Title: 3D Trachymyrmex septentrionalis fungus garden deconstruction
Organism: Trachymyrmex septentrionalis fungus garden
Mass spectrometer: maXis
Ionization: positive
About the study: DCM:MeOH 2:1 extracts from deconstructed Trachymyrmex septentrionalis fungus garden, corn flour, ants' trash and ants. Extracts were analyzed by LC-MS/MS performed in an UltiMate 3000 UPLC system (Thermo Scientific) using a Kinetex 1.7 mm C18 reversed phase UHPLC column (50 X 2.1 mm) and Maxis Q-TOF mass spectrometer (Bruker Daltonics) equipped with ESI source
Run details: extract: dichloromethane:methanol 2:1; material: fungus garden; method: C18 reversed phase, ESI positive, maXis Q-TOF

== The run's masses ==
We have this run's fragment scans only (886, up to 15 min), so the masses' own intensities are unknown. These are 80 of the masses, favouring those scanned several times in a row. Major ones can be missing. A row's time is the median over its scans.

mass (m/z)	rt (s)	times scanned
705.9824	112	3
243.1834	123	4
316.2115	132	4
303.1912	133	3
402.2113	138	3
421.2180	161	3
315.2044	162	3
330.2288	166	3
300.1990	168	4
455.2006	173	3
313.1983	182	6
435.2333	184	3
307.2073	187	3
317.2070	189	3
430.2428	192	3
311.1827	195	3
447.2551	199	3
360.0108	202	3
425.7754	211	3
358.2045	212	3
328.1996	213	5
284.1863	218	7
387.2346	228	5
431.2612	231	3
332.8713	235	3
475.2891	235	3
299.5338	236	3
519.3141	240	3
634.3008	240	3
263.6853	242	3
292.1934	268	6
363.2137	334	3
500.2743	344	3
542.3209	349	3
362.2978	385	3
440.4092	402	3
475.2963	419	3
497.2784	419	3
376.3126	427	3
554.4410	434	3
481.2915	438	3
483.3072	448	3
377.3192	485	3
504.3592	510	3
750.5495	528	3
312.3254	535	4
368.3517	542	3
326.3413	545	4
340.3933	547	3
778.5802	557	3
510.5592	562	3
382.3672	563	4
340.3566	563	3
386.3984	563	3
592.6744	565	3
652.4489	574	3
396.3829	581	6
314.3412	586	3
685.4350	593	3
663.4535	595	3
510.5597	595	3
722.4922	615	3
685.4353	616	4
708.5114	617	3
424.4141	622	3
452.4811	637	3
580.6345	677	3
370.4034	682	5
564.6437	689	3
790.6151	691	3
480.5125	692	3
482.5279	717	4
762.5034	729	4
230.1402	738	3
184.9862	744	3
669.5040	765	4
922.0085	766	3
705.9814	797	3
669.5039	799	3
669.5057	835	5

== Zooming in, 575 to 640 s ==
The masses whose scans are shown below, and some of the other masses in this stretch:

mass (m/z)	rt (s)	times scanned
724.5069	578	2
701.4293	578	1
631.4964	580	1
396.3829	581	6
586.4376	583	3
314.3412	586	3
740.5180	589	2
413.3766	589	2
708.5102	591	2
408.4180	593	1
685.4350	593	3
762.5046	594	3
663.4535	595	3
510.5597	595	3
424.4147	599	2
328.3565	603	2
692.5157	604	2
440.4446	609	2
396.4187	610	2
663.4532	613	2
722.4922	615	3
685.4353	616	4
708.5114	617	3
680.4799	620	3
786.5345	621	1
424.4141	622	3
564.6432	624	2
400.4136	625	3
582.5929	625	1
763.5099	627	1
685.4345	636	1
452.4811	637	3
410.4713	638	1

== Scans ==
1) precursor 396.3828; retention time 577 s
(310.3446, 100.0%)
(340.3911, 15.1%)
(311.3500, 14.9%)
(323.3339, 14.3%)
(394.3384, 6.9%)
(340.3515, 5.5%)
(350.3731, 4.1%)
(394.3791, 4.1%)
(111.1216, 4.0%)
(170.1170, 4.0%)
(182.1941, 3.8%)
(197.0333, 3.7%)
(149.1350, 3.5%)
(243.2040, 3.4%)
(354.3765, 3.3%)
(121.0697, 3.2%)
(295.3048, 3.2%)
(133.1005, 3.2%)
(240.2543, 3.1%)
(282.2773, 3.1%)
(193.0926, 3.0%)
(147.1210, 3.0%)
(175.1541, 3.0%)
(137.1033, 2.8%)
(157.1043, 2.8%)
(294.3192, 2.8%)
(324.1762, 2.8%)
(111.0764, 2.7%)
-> Tentative composition C25H50NO2+. A better scan would help confirm this.

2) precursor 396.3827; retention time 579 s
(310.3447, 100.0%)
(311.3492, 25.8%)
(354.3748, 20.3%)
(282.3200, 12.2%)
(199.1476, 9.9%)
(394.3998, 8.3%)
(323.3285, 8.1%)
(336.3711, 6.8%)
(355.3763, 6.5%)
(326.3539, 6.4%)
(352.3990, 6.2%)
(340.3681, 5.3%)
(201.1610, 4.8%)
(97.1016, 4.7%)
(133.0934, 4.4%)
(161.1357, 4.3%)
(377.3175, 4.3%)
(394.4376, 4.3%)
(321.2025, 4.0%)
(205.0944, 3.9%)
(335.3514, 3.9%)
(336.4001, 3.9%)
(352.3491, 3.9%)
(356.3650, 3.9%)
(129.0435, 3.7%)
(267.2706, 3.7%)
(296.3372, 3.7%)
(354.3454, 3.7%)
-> The ion is C25H50NO2+.

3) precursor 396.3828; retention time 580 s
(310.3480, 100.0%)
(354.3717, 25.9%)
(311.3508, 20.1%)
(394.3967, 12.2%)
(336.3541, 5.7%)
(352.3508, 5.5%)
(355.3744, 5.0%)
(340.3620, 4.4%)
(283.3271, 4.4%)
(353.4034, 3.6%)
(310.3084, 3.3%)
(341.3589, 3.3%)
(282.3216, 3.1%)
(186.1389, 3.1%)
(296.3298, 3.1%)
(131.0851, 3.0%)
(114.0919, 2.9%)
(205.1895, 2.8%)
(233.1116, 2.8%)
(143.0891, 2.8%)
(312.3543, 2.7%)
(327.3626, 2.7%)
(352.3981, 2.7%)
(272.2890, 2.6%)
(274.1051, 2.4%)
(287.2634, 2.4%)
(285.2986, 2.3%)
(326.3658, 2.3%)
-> Tentative composition C25H50NO2+. A better scan would help confirm this. Confidence 0.86.
Peak assignments: 310.3480: C21H44N+ (loss of C4H6O2)

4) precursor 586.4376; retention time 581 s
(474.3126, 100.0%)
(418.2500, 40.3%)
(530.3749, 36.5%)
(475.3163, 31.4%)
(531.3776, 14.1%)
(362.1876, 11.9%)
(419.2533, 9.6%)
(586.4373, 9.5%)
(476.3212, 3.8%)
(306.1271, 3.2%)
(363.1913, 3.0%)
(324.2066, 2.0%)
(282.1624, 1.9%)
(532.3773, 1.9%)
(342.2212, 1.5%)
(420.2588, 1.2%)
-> C36H61NO3P+; most likely C36H60NO3P as [M+H]+. No structure assigned. Confidence 0.83. Class: Benzene and substituted derivatives.
Possible structures for C36H60NO3P [M+H]+ (probability): 11% CCCCN(CCCC)P(=O)(Oc1ccc(C(C)(C)C)cc1C(C)(C)C)Oc1ccc(C(C)(C)C)cc1C(C)(C)C (in silico) | 3% CC(C)(C)c1cc(C(C)(C)C)c(OP(N)(=O)Oc2c(C(C)(C)C)cc(C(C)(C)C)cc2C(C)(C)C)c(C(C)(C)C)c1 (in silico) | 86% something else
Peak assignments: 586.4373: precursor | 530.3749: C32H53NO3P+ (loss of C4H8) | 474.3126: C28H45NO3P+ (loss of C8H16) | 418.2500: C24H37NO3P+ (loss of C12H24) | 362.1876: C20H29NO3P+

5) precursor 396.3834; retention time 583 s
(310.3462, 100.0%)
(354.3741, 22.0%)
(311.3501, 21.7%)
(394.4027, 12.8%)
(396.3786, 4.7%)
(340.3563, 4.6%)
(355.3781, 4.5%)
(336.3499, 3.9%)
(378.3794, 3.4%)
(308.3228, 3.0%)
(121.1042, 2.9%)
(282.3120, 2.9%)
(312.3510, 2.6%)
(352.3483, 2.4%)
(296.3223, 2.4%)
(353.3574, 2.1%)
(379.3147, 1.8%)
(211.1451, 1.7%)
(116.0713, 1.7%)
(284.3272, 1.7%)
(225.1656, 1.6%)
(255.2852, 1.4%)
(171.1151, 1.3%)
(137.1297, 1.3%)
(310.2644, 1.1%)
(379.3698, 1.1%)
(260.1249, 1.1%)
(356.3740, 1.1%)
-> Tentative composition C25H50NO2+. A better scan would help confirm this. Confidence 0.82.
Peak assignments: 354.3741: C23H48NO+ (loss of C2H2O) | 340.3563: C22H46NO+ (loss of C3H4O) | 310.3462: C21H44N+ (loss of C4H6O2)

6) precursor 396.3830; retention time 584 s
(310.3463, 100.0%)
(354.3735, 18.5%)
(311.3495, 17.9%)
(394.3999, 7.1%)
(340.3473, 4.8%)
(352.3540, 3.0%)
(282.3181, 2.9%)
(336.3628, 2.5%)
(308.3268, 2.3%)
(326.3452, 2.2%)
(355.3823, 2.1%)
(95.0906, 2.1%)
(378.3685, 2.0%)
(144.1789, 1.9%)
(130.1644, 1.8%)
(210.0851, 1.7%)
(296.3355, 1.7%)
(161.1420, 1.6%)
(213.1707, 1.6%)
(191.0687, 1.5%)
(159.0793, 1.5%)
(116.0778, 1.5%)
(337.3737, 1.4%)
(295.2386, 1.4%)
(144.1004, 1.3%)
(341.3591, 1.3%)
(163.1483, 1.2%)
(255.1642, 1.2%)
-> Tentative composition C25H50NO2+. A better scan would help confirm this. Confidence 0.82.
Peak assignments: 354.3735: C23H48NO+ (loss of C2H2O) | 310.3463: C21H44N+ (loss of C4H6O2)

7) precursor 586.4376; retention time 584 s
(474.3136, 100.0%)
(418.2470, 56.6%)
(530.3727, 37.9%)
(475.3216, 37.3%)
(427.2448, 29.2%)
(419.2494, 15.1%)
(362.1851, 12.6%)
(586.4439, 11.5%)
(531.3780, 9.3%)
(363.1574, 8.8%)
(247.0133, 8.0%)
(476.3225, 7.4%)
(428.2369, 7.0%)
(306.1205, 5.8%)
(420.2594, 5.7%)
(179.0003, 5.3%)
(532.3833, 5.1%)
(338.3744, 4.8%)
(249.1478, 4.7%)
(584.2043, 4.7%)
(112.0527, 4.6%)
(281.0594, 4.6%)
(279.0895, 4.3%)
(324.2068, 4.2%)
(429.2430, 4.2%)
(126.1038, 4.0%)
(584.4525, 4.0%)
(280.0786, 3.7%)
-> Tentative composition C36H61NO3P+. A better scan would help confirm this.

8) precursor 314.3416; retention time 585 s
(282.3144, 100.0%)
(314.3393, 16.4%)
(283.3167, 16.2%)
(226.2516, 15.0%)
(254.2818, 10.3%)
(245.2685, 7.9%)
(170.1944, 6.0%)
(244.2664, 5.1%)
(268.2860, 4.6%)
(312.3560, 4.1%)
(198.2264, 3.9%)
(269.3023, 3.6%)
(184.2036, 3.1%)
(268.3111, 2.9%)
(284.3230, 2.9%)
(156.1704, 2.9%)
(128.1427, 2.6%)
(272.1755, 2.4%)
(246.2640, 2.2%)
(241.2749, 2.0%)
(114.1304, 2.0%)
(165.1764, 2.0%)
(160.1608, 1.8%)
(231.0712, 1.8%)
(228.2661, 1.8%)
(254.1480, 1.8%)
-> Tentative composition C20H44NO+. A better scan would help confirm this.

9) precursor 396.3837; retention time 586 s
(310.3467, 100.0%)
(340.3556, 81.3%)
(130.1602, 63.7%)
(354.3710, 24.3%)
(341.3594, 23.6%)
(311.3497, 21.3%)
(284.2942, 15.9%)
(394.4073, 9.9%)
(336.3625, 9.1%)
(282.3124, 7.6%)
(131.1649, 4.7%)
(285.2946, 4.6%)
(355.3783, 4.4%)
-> C25H50NO2+; most likely C25H49NO2 as [M+H]+. No structure assigned. Confidence 0.71.
Peak assignments: 336.3625: C23H46N+ (loss of C2H4O2) | 310.3467: C21H44N+ (loss of C4H6O2) | 284.2942: C18H38NO+ (loss of C7H12O) | 130.1602: C8H20N+

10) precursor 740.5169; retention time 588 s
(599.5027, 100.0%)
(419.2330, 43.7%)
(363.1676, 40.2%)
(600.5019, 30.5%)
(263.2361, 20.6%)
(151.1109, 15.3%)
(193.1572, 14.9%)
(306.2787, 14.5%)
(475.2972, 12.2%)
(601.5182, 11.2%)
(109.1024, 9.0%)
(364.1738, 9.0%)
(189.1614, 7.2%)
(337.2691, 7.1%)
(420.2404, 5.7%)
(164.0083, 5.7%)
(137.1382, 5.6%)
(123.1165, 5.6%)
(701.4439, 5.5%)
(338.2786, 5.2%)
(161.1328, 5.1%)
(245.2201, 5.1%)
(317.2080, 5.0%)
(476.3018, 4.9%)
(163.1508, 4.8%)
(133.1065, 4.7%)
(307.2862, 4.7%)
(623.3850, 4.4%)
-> Likely the lipid PE 36:4 (C41H74NO8P, [M+H]+). Confidence 0.75.
Peak assignments: 601.5182: C39H69O4+ (loss of C2H6NO4P) | 600.5019: C38H66NO4+ (loss of C3H9O4P) | 599.5027: C39H67O4+ (loss of C2H8NO4P) | 306.2787: C20H36NO+ | 263.2361: C18H31O+ | 161.1328: C12H17+ | 123.1165: C9H15+ | 109.1024: C8H13+

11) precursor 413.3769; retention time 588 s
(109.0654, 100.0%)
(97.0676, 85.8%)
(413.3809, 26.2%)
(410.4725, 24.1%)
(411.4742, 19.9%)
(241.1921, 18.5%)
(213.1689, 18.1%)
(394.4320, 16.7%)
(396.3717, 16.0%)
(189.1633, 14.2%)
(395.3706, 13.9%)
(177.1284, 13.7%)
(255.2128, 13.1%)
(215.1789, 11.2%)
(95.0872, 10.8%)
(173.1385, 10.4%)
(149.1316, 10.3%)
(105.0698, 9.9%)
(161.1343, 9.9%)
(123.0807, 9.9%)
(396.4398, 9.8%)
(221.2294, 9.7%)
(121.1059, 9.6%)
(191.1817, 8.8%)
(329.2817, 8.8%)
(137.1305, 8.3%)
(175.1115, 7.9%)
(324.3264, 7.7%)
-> The ion is C29H49O+.

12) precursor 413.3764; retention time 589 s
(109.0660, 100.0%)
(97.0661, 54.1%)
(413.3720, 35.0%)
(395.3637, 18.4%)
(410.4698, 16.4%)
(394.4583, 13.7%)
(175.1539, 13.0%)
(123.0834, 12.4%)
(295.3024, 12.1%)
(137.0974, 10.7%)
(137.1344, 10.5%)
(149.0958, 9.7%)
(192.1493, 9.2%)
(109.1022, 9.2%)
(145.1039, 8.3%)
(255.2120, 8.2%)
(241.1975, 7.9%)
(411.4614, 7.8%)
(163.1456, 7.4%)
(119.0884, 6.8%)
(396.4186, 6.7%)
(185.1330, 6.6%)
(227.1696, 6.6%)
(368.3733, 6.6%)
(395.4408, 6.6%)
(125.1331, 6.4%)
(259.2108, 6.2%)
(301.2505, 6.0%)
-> The ion is C29H49O+. Confidence 0.91. Class: Steroids and steroid derivatives.
Possible structures for C29H48O [M+H]+ (probability): 10% CCC1CC2=CC(=O)CCC2(C)C2CCC3(C)C(C(C)CCCC(C)C)CCC3C12 | 8% CC(C)CCCC(C)C1CCC2C3C(CCC12C)C1(C)CCC(=O)C=C1CC3(C)C | 82% something else
Peak assignments: 295.3024: C20H39O+ (loss of C9H10) | 255.2120: C19H27+ (loss of C10H22O) | 241.1975: C18H25+ (loss of C11H24O) | 185.1330: C14H17+ | 149.0958: C10H13O+ | 137.0974: C9H13O+ | 125.1331: C9H17+ | 109.1022: C8H13+ | 109.0660: C7H9O+ | 97.0661: C6H9O+

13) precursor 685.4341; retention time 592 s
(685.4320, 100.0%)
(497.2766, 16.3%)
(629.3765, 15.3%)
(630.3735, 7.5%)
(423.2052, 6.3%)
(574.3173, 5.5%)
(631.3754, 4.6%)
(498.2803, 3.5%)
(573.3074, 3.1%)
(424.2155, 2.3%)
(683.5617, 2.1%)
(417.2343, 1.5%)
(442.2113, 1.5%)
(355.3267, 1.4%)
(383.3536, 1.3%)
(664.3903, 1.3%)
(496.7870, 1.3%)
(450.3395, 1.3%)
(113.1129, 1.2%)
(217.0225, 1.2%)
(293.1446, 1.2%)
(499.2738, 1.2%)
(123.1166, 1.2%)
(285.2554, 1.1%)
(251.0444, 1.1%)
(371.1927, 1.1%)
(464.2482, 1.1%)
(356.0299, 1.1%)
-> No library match. Formula: undetermined. Losses from the precursor: C4H8 to 629.3765. Low-mass fragments fit 123.1166 C9H15+.

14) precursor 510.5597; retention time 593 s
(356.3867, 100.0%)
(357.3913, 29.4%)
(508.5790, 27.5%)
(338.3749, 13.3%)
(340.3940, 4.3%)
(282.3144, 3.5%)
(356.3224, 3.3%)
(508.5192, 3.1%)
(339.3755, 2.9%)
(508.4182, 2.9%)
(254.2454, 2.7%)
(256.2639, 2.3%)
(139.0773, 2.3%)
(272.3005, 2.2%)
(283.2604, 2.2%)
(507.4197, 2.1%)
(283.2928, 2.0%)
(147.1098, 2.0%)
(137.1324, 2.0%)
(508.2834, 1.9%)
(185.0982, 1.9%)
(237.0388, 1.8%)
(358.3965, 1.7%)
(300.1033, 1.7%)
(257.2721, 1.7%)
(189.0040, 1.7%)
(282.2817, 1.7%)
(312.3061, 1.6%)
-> Tentative composition C34H72NO+. A better scan would help confirm this.

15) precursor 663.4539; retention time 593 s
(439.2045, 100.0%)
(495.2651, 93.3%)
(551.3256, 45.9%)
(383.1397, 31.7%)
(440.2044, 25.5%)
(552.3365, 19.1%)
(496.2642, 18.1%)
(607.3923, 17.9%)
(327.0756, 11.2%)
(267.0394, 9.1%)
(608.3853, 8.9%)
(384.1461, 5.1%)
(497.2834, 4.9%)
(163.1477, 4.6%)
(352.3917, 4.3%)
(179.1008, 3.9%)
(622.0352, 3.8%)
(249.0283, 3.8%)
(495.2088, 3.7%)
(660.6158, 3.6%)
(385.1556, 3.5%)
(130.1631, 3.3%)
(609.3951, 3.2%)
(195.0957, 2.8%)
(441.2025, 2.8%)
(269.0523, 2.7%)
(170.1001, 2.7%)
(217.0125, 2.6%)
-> Likely Tris(2,4-di-tert-butylphenyl)phosphate, CC(C)(C)c1ccc(OP(=O)(Oc2ccc(C(C)(C)C)cc2C(C)(C)C)Oc2ccc(C(C)(C)C)cc2C(C)(C)C)c(C(C)(C)C)c1 (C42H63O4P, [M+H]+). Confidence 0.82. Class: Organic phosphoric acids and derivatives.
Possible structures for C42H63O4P [M+H]+ (probability): 82% Tris(2,4-di-tert-butylphenyl)phosphate, CC(C)(C)c1ccc(OP(=O)(Oc2ccc(C(C)(C)C)cc2C(C)(C)C)Oc2ccc(C(C)(C)C)cc2C(C)(C)C)c(C(C)(C)C)c1 | 18% something else
Peak assignments: 607.3923: C38H56O4P+ (loss of C4H8) | 552.3365: C34H49O4P+• | 497.2834: C30H42O4P+ (loss of C12H22) | 495.2651: C30H40O4P+ (loss of C12H24) | 439.2045: C26H32O4P+ | 383.1397: C22H24O4P+ | 163.1477: C12H19+

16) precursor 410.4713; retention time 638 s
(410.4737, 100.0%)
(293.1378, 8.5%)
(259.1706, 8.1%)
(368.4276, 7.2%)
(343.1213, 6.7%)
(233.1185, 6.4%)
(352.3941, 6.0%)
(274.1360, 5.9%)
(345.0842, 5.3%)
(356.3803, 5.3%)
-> Tentative composition C28H60N+.

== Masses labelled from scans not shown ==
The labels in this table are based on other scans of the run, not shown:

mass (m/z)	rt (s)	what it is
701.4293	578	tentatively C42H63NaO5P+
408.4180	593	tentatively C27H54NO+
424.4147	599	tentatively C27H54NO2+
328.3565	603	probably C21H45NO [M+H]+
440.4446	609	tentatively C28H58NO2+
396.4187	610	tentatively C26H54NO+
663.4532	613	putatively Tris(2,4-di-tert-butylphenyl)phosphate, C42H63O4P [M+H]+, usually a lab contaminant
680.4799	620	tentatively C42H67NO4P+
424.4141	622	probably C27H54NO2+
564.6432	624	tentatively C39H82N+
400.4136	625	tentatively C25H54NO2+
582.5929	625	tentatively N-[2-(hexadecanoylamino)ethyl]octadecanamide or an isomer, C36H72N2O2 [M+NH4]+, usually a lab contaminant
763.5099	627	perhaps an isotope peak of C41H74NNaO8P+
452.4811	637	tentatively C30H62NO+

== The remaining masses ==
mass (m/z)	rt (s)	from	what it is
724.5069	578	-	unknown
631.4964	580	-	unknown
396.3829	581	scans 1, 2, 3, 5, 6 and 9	probably C25H49NO2 [M+H]+
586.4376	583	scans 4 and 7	probably C36H60NO3P [M+H]+
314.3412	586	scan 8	tentatively C20H44NO+
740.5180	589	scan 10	likely PE 36:4, C41H74NO8P [M+H]+
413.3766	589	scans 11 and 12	probably C29H49O+
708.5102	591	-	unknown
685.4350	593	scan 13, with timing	probably [M+Na]+ of the molecule that gives 663.4535 (likely Tris(2,4-di-tert-butylphenyl)phosphate), usually a lab contaminant
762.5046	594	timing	probably [M+Na]+ of the molecule that gives 740.5180 (likely PE 36:4)
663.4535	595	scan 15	likely Tris(2,4-di-tert-butylphenyl)phosphate, C42H63O4P [M+H]+, usually a lab contaminant
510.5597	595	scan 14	tentatively C34H72NO+
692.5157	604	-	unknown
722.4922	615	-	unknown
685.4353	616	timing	probably [M+Na]+ of the molecule that gives 663.4532 (putatively Tris(2,4-di-tert-butylphenyl)phosphate), usually a lab contaminant
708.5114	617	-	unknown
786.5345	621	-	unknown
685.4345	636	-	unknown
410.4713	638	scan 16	tentatively C28H60N+

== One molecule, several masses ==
- At 589 s, 2 masses probably come from one molecule, likely PE 36:4 (C41H74NO8P): 740.5180 [M+H]+ and 762.5046 [M+Na]+.
- At 595 s, 2 masses probably come from one molecule, likely Tris(2,4-di-tert-butylphenyl)phosphate (C42H63O4P), usually a lab contaminant: 663.4535 [M+H]+ and 685.4350 [M+Na]+.
- At 613 s, 2 masses probably come from one molecule, putatively Tris(2,4-di-tert-butylphenyl)phosphate (C42H63O4P), usually a lab contaminant: 663.4532 [M+H]+ and 685.4353 [M+Na]+.